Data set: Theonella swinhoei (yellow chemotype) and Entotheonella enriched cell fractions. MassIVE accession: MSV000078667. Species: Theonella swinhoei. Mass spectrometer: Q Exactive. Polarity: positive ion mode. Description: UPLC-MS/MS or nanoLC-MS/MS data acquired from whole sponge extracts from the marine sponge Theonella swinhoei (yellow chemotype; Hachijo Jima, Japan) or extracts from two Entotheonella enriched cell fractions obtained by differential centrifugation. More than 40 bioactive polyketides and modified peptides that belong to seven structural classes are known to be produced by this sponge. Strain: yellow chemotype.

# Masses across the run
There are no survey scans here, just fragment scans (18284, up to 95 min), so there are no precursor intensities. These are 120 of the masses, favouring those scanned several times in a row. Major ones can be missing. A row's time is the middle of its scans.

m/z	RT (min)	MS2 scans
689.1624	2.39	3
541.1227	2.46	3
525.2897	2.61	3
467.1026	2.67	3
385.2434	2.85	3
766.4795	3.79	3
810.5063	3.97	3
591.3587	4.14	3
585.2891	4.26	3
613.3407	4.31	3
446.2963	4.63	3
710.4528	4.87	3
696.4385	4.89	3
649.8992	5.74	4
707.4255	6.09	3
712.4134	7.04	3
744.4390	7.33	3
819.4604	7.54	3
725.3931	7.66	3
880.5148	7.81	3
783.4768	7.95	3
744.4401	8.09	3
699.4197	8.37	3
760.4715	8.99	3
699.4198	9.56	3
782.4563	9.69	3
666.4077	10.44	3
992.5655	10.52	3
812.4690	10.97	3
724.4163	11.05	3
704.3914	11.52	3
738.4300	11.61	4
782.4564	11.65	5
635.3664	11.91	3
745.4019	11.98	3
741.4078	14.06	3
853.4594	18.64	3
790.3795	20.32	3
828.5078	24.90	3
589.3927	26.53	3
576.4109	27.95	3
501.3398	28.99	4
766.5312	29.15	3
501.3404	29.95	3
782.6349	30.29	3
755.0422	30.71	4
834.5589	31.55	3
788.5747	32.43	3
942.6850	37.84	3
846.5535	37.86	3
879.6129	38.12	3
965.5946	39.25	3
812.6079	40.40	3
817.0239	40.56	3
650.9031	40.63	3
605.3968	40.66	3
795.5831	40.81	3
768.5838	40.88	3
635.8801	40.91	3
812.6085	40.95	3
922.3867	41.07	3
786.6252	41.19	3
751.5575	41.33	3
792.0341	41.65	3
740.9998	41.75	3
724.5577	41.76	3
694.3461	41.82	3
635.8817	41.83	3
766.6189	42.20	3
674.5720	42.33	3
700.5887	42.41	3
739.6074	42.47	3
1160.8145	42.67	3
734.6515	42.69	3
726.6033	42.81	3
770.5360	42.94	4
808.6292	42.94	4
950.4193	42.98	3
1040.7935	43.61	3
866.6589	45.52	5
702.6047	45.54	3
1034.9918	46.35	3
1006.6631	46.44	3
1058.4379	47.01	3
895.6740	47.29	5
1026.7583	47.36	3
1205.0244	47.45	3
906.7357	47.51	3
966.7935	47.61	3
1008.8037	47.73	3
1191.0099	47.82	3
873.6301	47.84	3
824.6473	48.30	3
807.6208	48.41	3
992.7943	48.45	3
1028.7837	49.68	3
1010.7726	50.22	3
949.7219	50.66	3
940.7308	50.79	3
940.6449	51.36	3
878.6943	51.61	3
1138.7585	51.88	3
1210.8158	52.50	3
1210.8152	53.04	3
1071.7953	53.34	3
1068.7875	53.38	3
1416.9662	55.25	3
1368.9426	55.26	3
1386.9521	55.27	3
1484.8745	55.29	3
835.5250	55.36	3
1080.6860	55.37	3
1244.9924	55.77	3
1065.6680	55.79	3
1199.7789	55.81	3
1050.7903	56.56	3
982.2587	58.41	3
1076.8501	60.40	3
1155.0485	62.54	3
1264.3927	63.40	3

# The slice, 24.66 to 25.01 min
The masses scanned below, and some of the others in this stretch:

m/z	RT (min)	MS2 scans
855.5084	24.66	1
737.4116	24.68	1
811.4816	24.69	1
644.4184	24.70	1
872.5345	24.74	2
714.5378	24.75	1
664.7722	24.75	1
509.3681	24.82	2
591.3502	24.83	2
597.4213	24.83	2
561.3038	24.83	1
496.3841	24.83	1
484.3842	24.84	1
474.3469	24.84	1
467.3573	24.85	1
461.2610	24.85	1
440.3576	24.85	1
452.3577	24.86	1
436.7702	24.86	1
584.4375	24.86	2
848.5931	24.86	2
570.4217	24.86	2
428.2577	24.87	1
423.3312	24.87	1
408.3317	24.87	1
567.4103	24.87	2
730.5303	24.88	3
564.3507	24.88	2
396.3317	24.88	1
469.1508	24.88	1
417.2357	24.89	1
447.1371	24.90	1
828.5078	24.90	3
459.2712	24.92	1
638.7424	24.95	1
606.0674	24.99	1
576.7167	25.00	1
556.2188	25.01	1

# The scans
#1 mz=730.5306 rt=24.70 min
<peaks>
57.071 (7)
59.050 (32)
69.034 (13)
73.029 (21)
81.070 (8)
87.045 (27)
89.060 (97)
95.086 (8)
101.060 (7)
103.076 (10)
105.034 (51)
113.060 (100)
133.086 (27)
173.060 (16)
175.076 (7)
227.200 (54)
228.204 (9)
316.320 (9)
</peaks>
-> Best ion formula, uncertain: C36H76NO13+. (p = 0.51).
Possible structures for C36H72O13 [M+NH4]+ (probability):
CCCCCCCCCCCC(=O)OCCOCCOCCOCCOCCOCCOCCOCCOCCOCCOCCOCC (13%)
none of these (87%)
Peaks:
316.320: C19H42NO2+
227.200: C14H27O2+
175.076: C11H11O2+
113.060: C6H9O2+
105.034: C7H5O+
103.076: C5H11O2+
101.060: C5H9O2+
95.086: C7H11+
89.060: C4H9O2+
87.045: C4H7O2+
81.070: C6H9+
73.029: C3H5O2+
69.034: C4H5O+
59.050: C3H7O+
57.071: C4H9+

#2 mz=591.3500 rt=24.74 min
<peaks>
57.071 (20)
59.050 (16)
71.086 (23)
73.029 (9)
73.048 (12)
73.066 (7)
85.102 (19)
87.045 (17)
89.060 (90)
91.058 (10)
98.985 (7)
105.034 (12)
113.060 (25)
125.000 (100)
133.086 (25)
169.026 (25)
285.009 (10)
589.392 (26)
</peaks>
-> [M+K]+ of C28H56O10; a weak lead is CCCCCCCCCCCC(=O)OCCOCCOCCOCCOCCOCCOCCOCCO or something close to it. (p = 0.58). Class: Fatty Acyls. Another ion of the same compound would help confirm this.
Peaks:
169.026: C6H10KO3+
125.000: C4H6KO2+
113.060: C6H9O2+
105.034: C7H5O+
98.985: C2H4KO2+
89.060: C4H9O2+
87.045: C4H7O2+
85.102: C6H13+
73.066: C4H9O+
73.029: C3H5O2+
71.086: C5H11+
59.050: C3H7O+
57.071: C4H9+

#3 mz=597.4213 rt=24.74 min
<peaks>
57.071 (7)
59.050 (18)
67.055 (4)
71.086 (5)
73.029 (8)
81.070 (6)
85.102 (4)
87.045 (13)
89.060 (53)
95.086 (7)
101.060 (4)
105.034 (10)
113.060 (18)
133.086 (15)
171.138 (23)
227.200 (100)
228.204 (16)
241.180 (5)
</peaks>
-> Best ion formula, uncertain: C30H61O11+. (p = 0.68).
Possible structures for C30H60O11 [M+H]+ (probability):
CCCCCCCCCCCC(=O)OCCOCCOCCOCCOCCOCCOCCOCCOCCO (28%)
none of these (72%)
Peaks:
241.180: C14H25O3+
227.200: C14H27O2+
171.138: C10H19O2+
113.060: C6H9O2+
105.034: C7H5O+
95.086: C7H11+
89.060: C4H9O2+
87.045: C4H7O2+
81.070: C6H9+
73.029: C3H5O2+
71.086: C5H11+
67.055: C5H7+
59.050: C3H7O+
57.071: C4H9+

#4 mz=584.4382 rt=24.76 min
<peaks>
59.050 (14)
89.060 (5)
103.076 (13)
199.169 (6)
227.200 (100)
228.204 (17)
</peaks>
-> Likely CCCCCCCCCCCC(=O)OCCOCCOCCOCCOCCOCCOCCOCCOC or a close isomer (C29H58O10, [M+NH4]+). (p = 0.73). Class: Fatty Acyls.
Peaks:
227.200: C14H27O2+
199.169: C12H23O2+
103.076: C5H11O2+
89.060: C4H9O2+
59.050: C3H7O+

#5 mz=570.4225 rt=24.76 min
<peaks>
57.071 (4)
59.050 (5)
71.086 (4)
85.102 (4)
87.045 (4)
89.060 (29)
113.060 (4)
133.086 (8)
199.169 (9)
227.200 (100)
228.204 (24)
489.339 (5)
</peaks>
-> [M+NH4]+ of C28H56O10; a weak lead is CCCCCCCCCCCC(=O)OCCOCCOCCOCCOCCOCCOCCOCCO or something close to it. (p = 0.52). Class: Fatty Acyls.
Possible structures for C28H56O10 [M+NH4]+ (probability):
CCCCCCCCCCCC(=O)OCCOCCOCCOCCOCCOCCOCCOCCO (46%)
none of these (54%)
Peaks:
489.339: C26H49O8+
227.200: C14H27O2+
199.169: C12H23O2+
113.060: C6H9O2+
89.060: C4H9O2+
87.045: C4H7O2+
59.050: C3H7O+

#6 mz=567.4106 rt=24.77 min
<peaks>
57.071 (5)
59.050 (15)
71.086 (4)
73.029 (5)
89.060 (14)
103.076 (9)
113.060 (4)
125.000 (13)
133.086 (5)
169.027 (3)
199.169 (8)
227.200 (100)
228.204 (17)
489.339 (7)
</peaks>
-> C29H59O10+; most likely C29H58O10 as [M+H]+. No structure assigned. (p = 0.81).
Possible structures for C29H58O10 [M+H]+ (probability):
CCCCCCCCCCCC(=O)OCCOCCOCCOCCOCCOCCOCCOCCOC (55%)
none of these (45%)
Peaks:
489.339: C26H49O8+
227.200: C14H27O2+
199.169: C12H23O2+
103.076: C5H11O2+
89.060: C4H9O2+
73.029: C3H5O2+
59.050: C3H7O+
57.071: C4H9+

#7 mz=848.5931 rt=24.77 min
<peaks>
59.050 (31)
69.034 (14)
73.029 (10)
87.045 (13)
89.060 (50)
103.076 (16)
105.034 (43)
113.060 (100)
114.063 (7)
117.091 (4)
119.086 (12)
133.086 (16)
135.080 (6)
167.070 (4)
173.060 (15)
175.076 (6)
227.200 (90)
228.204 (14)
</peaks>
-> Best ion formula, uncertain: C41H86NO16+. (p = 0.68).
Possible structures for C41H82O16 [M+NH4]+ (probability):
CCCCCCCCCCCC(=O)OCCOCCOCCOCCOCCOCCOCCOCCOCCOCCOCCOCCOCCOCCOC (51%)
none of these (49%)
Peaks:
227.200: C14H27O2+
175.076: C11H11O2+
167.070: C9H11O3+
135.080: C9H11O+
119.086: C9H11+
117.091: C6H13O2+
113.060: C6H9O2+
105.034: C7H5O+
103.076: C5H11O2+
89.060: C4H9O2+
87.045: C4H7O2+
73.029: C3H5O2+
69.034: C4H5O+
59.050: C3H7O+

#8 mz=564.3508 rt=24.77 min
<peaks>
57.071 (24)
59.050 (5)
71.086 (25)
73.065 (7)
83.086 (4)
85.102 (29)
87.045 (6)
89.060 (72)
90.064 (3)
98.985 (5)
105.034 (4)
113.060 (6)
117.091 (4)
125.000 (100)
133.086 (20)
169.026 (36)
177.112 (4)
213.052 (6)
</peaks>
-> C24H55NO11P+; most likely C24H51O11P as [M+NH4]+. No structure assigned. (p = 0.84).
Possible structures for C24H51O11P [M+NH4]+ (probability):
CCCCCCCCCCOCCOCCOCCOCCOCCOCCOCCOP(=O)(O)O (in silico) (17%)
none of these (83%)
Peaks:
213.052: C6H14O6P+
169.026: C4H10O5P+
125.000: C2H6O4P+
113.060: C6H9O2+
98.985: H4O4P+
89.060: C4H9O2+
87.045: C4H7O2+
85.102: C6H13+
73.065: C4H9O+
71.086: C5H11+
59.050: C3H7O+
57.071: C4H9+

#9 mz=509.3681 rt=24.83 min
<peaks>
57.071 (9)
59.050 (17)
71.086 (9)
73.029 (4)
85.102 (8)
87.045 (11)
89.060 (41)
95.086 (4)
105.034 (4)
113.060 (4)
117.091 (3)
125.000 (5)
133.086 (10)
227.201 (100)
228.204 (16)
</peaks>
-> Best ion formula, uncertain: C26H53O9+. (p = 0.77).
Peaks:
227.201: C14H27O2+
105.034: C7H5O+
89.060: C4H9O2+
87.045: C4H7O2+
85.102: C6H13+
73.029: C3H5O2+
71.086: C5H11+
59.050: C3H7O+
57.071: C4H9+

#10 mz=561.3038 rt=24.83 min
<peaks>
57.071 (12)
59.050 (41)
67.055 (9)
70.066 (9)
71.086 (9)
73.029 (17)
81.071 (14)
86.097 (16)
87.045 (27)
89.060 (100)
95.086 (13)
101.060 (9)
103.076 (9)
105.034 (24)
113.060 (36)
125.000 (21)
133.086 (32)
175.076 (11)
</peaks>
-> Low-mass fragments fit 89.060 C4H9O2+, 87.045 C4H7O2+, 86.097 C5H12N+, 81.071 C6H9+, 73.029 C3H5O2+, 71.086 C5H11+, 70.066 C4H8N+, 67.055 C5H7+, 59.050 C3H7O+, 57.071 C4H9+. No formula scored well. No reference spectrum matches.

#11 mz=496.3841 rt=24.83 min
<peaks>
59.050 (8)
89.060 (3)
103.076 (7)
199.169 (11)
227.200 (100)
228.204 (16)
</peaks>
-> [M+NH4]+ of C25H50O8; a weak lead is CCCCCCCCCCCC(=O)OCCOCCOCCOCCOCCOCCOC or something close to it. (p = 0.60). Class: Fatty Acyls.
Peaks:
227.200: C14H27O2+
199.169: C12H23O2+
103.076: C5H11O2+
59.050: C3H7O+

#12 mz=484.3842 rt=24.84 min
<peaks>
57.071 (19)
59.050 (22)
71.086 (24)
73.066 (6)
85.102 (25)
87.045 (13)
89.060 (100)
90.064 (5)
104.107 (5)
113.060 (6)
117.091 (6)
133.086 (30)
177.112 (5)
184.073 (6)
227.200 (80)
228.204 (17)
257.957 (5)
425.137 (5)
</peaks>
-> [M+NH4]+ of C24H50O8; a weak lead is CCCCCCCCCCOCCOCCOCCOCCOCCOCCOCCO or something close to it. (p = 0.51).
Possible structures for C24H50O8 [M+NH4]+ (probability):
CCCCCCCCCCOCCOCCOCCOCCOCCOCCOCCO (21%)
none of these (79%)
Peaks:
227.200: C14H27O2+
177.112: C8H17O4+
117.091: C6H13O2+
113.060: C6H9O2+
89.060: C4H9O2+
87.045: C4H7O2+
85.102: C6H13+
73.066: C4H9O+
71.086: C5H11+
59.050: C3H7O+
57.071: C4H9+

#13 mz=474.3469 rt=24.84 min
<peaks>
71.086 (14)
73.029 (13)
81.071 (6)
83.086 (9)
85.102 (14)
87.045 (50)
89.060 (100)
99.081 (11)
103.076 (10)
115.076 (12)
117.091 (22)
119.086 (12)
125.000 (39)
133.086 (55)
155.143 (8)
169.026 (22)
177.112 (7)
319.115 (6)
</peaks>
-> Best ion formula, uncertain: C25H48NO7+. This spectrum alone may not be enough to confirm it. (p = 0.72).
Peaks:
155.143: C10H19O+
119.086: C9H11+
117.091: C6H13O2+
115.076: C6H11O2+
103.076: C5H11O2+
99.081: C6H11O+
87.045: C4H7O2+
85.102: C6H13+
83.086: C6H11+
81.071: C6H9+
73.029: C3H5O2+
71.086: C5H11+

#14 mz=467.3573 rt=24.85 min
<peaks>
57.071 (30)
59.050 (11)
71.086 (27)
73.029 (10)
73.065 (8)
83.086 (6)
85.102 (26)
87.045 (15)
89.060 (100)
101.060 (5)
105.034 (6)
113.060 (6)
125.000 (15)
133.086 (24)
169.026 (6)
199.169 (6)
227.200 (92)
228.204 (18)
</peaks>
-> Elutes with scan 12, and together they fit one molecule, C24H50O8, as [M+NH4]+ there and [M+H]+ here. The ion is then C24H51O8+.
Peaks:
227.200: C14H27O2+
199.169: C12H23O2+
113.060: C6H9O2+
105.034: C7H5O+
101.060: C5H9O2+
89.060: C4H9O2+
87.045: C4H7O2+
85.102: C6H13+
83.086: C6H11+
73.065: C4H9O+
73.029: C3H5O2+
71.086: C5H11+
59.050: C3H7O+
57.071: C4H9+

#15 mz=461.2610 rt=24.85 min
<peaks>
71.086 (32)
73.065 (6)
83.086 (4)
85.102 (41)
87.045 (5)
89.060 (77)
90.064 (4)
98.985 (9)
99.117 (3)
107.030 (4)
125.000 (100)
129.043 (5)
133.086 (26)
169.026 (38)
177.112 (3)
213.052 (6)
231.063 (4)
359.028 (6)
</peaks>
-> Low-mass fragments fit 89.060 C4H9O2+, 85.102 C6H13+, 71.086 C5H11+. No formula scored well. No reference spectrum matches.

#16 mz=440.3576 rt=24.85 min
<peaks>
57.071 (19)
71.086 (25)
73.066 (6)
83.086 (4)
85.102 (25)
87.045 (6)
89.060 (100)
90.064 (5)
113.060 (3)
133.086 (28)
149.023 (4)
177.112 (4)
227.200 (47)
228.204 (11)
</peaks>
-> [M+NH4]+ of C22H46O7; a weak lead is CCCCCCCCCCOCCOCCOCCOCCOCCOCCO or something close to it. (p = 0.52).
Possible structures for C22H46O7 [M+NH4]+ (probability):
CCCCCCCCCCOCCOCCOCCOCCOCCOCCO (28%)
CC(C)CCCCCCCOCCOCCOCCOCCOCCOCCO (8%)
CCCCCCCC(C)COCCOCCOCCOCCOCCOCCO (3%)
none of these (61%)
Peaks:
227.200: C14H27O2+
89.060: C4H9O2+
87.045: C4H7O2+
85.102: C6H13+
83.086: C6H11+
73.066: C4H9O+
71.086: C5H11+
57.071: C4H9+

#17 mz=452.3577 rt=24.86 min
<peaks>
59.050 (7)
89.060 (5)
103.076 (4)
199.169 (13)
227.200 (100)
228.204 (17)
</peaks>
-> [M+NH4]+ of C23H46O7; a weak lead is CCCCCCCCCCCC(=O)OCCOCCOCCOCCOCCOC or something close to it. (p = 0.52). Class: Fatty Acyls.
Possible structures for C23H46O7 [M+NH4]+ (probability):
CCCCCCCCCCCC(=O)OCCOCCOCCOCCOCCOC (42%)
none of these (58%)
Peaks:
227.200: C14H27O2+
199.169: C12H23O2+
103.076: C5H11O2+
89.060: C4H9O2+
59.050: C3H7O+

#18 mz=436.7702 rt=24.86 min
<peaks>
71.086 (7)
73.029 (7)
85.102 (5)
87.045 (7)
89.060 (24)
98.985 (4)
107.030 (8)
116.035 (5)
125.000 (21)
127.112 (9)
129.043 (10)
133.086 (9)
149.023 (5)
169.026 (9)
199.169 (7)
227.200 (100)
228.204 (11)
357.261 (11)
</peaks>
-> Low-mass fragments fit 89.060 C4H9O2+, 87.045 C4H7O2+, 73.029 C3H5O2+, 71.086 C5H11+. No formula scored well. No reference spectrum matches.

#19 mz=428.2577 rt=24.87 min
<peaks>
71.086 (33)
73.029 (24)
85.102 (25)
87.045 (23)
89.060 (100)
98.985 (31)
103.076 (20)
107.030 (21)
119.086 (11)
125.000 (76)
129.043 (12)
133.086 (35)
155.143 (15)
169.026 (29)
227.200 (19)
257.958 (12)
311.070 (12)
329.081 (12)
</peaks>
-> Low-mass fragments fit 89.060 C4H9O2+, 87.045 C4H7O2+, 85.102 C6H13+, 73.029 C3H5O2+, 71.086 C5H11+. Candidate ion formulas, none certain: C22H39NO5P+, score 0.28. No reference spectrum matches.

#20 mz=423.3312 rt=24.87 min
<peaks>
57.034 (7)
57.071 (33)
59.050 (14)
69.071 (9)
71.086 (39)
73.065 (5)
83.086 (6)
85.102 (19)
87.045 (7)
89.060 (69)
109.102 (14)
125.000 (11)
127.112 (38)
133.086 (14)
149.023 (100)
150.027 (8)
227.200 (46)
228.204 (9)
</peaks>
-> Appears at about the same time as scan 16, and the two masses fit one molecule, C22H46O7, as [M+NH4]+ there and [M+H]+ here. That would make the ion C22H47O7+.
Possible structures for C22H46O7 [M+H]+ (probability):
CCCCCCCCCCOCCOCCOCCOCCOCCOCCO (26%)
none of these (74%)
Peaks:
227.200: C14H27O2+
127.112: C8H15O+
109.102: C8H13+
89.060: C4H9O2+
87.045: C4H7O2+
85.102: C6H13+
83.086: C6H11+
73.065: C4H9O+
71.086: C5H11+
69.071: C5H9+
59.050: C3H7O+
57.071: C4H9+
57.034: C3H5O+

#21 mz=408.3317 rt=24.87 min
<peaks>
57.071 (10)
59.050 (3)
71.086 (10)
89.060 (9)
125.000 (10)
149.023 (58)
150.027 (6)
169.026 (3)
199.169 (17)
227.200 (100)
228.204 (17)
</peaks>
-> The ion is C21H46NO6+. Much of the strong signal is not assigned to this ion.

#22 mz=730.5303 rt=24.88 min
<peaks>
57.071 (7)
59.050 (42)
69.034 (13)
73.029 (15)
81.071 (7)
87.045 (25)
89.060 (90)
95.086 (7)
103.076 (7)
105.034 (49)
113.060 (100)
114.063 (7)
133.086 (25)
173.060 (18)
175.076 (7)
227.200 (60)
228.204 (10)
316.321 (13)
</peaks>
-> Best ion formula, uncertain: C36H76NO13+. (p = 0.51).
Possible structures for C36H72O13 [M+NH4]+ (probability):
CCCCCCCCCCCC(=O)OCCOCCOCCOCCOCCOCCOCCOCCOCCOCCOCCOCC (13%)
none of these (87%)
Peaks:
316.321: C19H42NO2+
227.200: C14H27O2+
175.076: C11H11O2+
113.060: C6H9O2+
105.034: C7H5O+
103.076: C5H11O2+
95.086: C7H11+
89.060: C4H9O2+
87.045: C4H7O2+
81.071: C6H9+
73.029: C3H5O2+
69.034: C4H5O+
59.050: C3H7O+
57.071: C4H9+

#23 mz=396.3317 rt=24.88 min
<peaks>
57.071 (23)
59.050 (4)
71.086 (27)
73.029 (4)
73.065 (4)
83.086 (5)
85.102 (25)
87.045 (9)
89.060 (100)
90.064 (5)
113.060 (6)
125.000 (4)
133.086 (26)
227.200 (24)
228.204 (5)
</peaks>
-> [M+NH4]+ of C20H42O6; a weak lead is 2-[2-[2-[2-(2-decoxyethoxy)ethoxy]ethoxy]ethoxy]ethanol, CCCCCCCCCCOCCOCCOCCOCCOCCO or something close to it. (p = 0.52). Class: Organooxygen compounds.
Possible structures for C20H42O6 [M+NH4]+ (probability):
2-[2-[2-[2-(2-decoxyethoxy)ethoxy]ethoxy]ethoxy]ethanol, CCCCCCCCCCOCCOCCOCCOCCOCCO (34%)
none of these (66%)
Peaks:
113.060: C6H9O2+
89.060: C4H9O2+
87.045: C4H7O2+
85.102: C6H13+
83.086: C6H11+
73.065: C4H9O+
71.086: C5H11+
59.050: C3H7O+
57.071: C4H9+

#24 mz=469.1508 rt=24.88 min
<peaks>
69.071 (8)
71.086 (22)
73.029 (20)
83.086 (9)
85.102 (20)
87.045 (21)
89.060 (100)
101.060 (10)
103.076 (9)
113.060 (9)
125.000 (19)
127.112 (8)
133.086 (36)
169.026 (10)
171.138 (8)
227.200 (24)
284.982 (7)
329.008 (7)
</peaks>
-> Low-mass fragments fit 89.060 C4H9O2+, 87.045 C4H7O2+, 85.102 C6H13+, 83.086 C6H11+, 73.029 C3H5O2+, 71.086 C5H11+, 69.071 C5H9+. No formula scored well. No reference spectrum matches.

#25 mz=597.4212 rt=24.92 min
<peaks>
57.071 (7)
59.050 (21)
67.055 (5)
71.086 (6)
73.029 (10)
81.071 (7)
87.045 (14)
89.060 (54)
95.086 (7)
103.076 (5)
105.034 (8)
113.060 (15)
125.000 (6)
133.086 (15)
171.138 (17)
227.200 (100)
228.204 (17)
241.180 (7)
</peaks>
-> Best ion formula, uncertain: C30H61O11+. (p = 0.68).
Possible structures for C30H60O11 [M+H]+ (probability):
CCCCCCCCCCCC(=O)OCCOCCOCCOCCOCCOCCOCCOCCOCCO (28%)
none of these (72%)
Peaks:
241.180: C14H25O3+
227.200: C14H27O2+
171.138: C10H19O2+
113.060: C6H9O2+
105.034: C7H5O+
103.076: C5H11O2+
95.086: C7H11+
89.060: C4H9O2+
87.045: C4H7O2+
81.071: C6H9+
73.029: C3H5O2+
71.086: C5H11+
67.055: C5H7+
59.050: C3H7O+
57.071: C4H9+

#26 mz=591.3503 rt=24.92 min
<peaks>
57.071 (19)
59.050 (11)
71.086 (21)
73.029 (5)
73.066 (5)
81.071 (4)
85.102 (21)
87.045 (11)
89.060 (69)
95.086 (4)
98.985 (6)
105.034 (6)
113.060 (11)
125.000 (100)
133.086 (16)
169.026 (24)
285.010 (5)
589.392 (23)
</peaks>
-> [M+K]+ of C28H56O10; a weak lead is CCCCCCCCCCCC(=O)OCCOCCOCCOCCOCCOCCOCCOCCO or something close to it. (p = 0.57). Class: Fatty Acyls. Another ion of the same compound would help confirm this.
Peaks:
169.026: C6H10KO3+
125.000: C4H6KO2+
113.060: C6H9O2+
105.034: C7H5O+
98.985: C2H4KO2+
95.086: C7H11+
89.060: C4H9O2+
87.045: C4H7O2+
85.102: C6H13+
81.071: C6H9+
73.066: C4H9O+
73.029: C3H5O2+
71.086: C5H11+
59.050: C3H7O+
57.071: C4H9+

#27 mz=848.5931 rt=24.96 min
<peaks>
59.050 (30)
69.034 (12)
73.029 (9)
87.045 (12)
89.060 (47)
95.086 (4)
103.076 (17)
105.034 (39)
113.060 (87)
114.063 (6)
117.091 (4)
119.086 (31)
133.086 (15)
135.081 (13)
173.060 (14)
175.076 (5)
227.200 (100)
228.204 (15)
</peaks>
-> Best ion formula, uncertain: C41H86NO16+. (p = 0.68).
Possible structures for C41H82O16 [M+NH4]+ (probability):
CCCCCCCCCCCC(=O)OCCOCCOCCOCCOCCOCCOCCOCCOCCOCCOCCOCCOCCOCCOC (51%)
none of these (49%)
Peaks:
227.200: C14H27O2+
175.076: C11H11O2+
135.081: C9H11O+
119.086: C9H11+
117.091: C6H13O2+
113.060: C6H9O2+
105.034: C7H5O+
103.076: C5H11O2+
89.060: C4H9O2+
87.045: C4H7O2+
73.029: C3H5O2+
69.034: C4H5O+
59.050: C3H7O+

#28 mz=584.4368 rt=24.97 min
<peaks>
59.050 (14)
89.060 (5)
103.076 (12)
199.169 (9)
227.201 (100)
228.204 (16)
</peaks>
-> Likely CCCCCCCCCCCC(=O)OCCOCCOCCOCCOCCOCCOCCOCCOC or a close isomer (C29H58O10, [M+NH4]+). (p = 0.73). Class: Fatty Acyls.
Peaks:
227.201: C14H27O2+
199.169: C12H23O2+
103.076: C5H11O2+
89.060: C4H9O2+
59.050: C3H7O+

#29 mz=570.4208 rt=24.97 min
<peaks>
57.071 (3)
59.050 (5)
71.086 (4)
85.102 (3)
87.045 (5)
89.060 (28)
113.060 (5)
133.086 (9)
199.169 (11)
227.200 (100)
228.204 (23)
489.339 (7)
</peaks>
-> [M+NH4]+ of C28H56O10; a weak lead is CCCCCCCCCCCC(=O)OCCOCCOCCOCCOCCOCCOCCOCCO or something close to it. (p = 0.52). Class: Fatty Acyls.
Possible structures for C28H56O10 [M+NH4]+ (probability):
CCCCCCCCCCCC(=O)OCCOCCOCCOCCOCCOCCOCCOCCO (45%)
none of these (55%)
Peaks:
489.339: C26H49O8+
227.200: C14H27O2+
199.169: C12H23O2+
113.060: C6H9O2+
89.060: C4H9O2+
87.045: C4H7O2+
71.086: C5H11+
59.050: C3H7O+

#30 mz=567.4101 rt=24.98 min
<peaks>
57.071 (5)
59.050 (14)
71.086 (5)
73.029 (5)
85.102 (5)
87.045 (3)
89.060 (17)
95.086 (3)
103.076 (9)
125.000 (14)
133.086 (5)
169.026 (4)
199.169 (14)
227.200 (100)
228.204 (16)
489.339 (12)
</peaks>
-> C29H59O10+; most likely C29H58O10 as [M+H]+. No structure assigned. (p = 0.81).
Possible structures for C29H58O10 [M+H]+ (probability):
CCCCCCCCCCCC(=O)OCCOCCOCCOCCOCCOCCOCCOCCOC (55%)
none of these (45%)
Peaks:
489.339: C26H49O8+
227.200: C14H27O2+
199.169: C12H23O2+
103.076: C5H11O2+
89.060: C4H9O2+
85.102: C6H13+
73.029: C3H5O2+
71.086: C5H11+
59.050: C3H7O+
57.071: C4H9+

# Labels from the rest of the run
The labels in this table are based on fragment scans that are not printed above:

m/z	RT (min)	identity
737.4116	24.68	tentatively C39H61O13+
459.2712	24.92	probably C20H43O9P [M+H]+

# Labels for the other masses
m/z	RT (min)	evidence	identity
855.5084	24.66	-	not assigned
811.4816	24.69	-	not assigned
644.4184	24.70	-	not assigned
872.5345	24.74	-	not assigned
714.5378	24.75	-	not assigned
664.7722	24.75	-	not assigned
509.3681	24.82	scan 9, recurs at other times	tentatively C26H53O9+ (perhaps background, or a peak's tail)
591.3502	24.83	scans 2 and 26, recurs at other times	tentatively CCCCCCCCCCCC(=O)OCCOCCOCCOCCOCCOCCOCCOCCO or an isomer, C28H56O10 [M+K]+, usually a lab contaminant (perhaps background, or a peak's tail)
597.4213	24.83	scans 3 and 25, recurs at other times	tentatively C30H61O11+ (perhaps background, or a peak's tail)
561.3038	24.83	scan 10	not assigned
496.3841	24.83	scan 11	tentatively CCCCCCCCCCCC(=O)OCCOCCOCCOCCOCCOCCOC or an isomer, C25H50O8 [M+NH4]+, usually a lab contaminant
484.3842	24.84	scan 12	tentatively CCCCCCCCCCOCCOCCOCCOCCOCCOCCOCCO or an isomer, C24H50O8 [M+NH4]+, usually a lab contaminant
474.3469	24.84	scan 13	tentatively C25H48NO7+
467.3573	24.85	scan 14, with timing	probably [M+H]+ of the molecule that gives 484.3842 (tentatively CCCCCCCCCCOCCOCCOCCOCCOCCOCCOCCO or an isomer), usually a lab contaminant
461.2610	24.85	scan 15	not assigned
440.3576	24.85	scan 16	tentatively CCCCCCCCCCOCCOCCOCCOCCOCCOCCO or an isomer, C22H46O7 [M+NH4]+, usually a lab contaminant
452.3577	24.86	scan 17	tentatively CCCCCCCCCCCC(=O)OCCOCCOCCOCCOCCOC or an isomer, C23H46O7 [M+NH4]+, usually a lab contaminant
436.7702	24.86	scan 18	not assigned
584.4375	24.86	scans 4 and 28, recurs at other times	likely CCCCCCCCCCCC(=O)OCCOCCOCCOCCOCCOCCOCCOCCOC or an isomer, C29H58O10 [M+NH4]+, usually a lab contaminant (perhaps background, or a peak's tail)
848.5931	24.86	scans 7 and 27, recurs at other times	tentatively C41H86NO16+ (perhaps background, or a peak's tail)
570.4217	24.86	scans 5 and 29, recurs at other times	tentatively CCCCCCCCCCCC(=O)OCCOCCOCCOCCOCCOCCOCCOCCO or an isomer, C28H56O10 [M+NH4]+, usually a lab contaminant (perhaps background, or a peak's tail)
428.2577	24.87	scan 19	not assigned
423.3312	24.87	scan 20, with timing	probably [M+H]+ of the molecule that gives 440.3576 (tentatively CCCCCCCCCCOCCOCCOCCOCCOCCOCCO or an isomer), usually a lab contaminant
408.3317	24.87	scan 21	probably C21H46NO6+ (the spectrum may be mixed)
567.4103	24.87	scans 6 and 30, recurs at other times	probably C29H58O10 [M+H]+ (perhaps background, or a peak's tail)
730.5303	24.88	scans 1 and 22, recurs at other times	tentatively C36H76NO13+ (perhaps background, or a peak's tail)
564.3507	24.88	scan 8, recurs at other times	probably C24H51O11P [M+NH4]+ (perhaps background, or a peak's tail)
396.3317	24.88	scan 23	tentatively 2-[2-[2-[2-(2-decoxyethoxy)ethoxy]ethoxy]ethoxy]ethanol or an isomer, C20H42O6 [M+NH4]+, usually a lab contaminant
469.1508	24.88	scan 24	not assigned
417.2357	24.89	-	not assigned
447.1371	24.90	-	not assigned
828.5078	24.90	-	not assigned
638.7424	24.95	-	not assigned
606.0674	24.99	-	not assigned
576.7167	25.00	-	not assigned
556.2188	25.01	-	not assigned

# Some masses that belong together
- At 24.84 min, 2 masses probably come from one molecule, tentatively CCCCCCCCCCOCCOCCOCCOCCOCCOCCOCCO or an isomer (C24H50O8), usually a lab contaminant: 484.3842 [M+NH4]+ and 467.3573 [M+H]+.
- At 24.85 min, 2 masses probably come from one molecule, tentatively CCCCCCCCCCOCCOCCOCCOCCOCCOCCO or an isomer (C22H46O7), usually a lab contaminant: 440.3576 [M+NH4]+ and 423.3312 [M+H]+.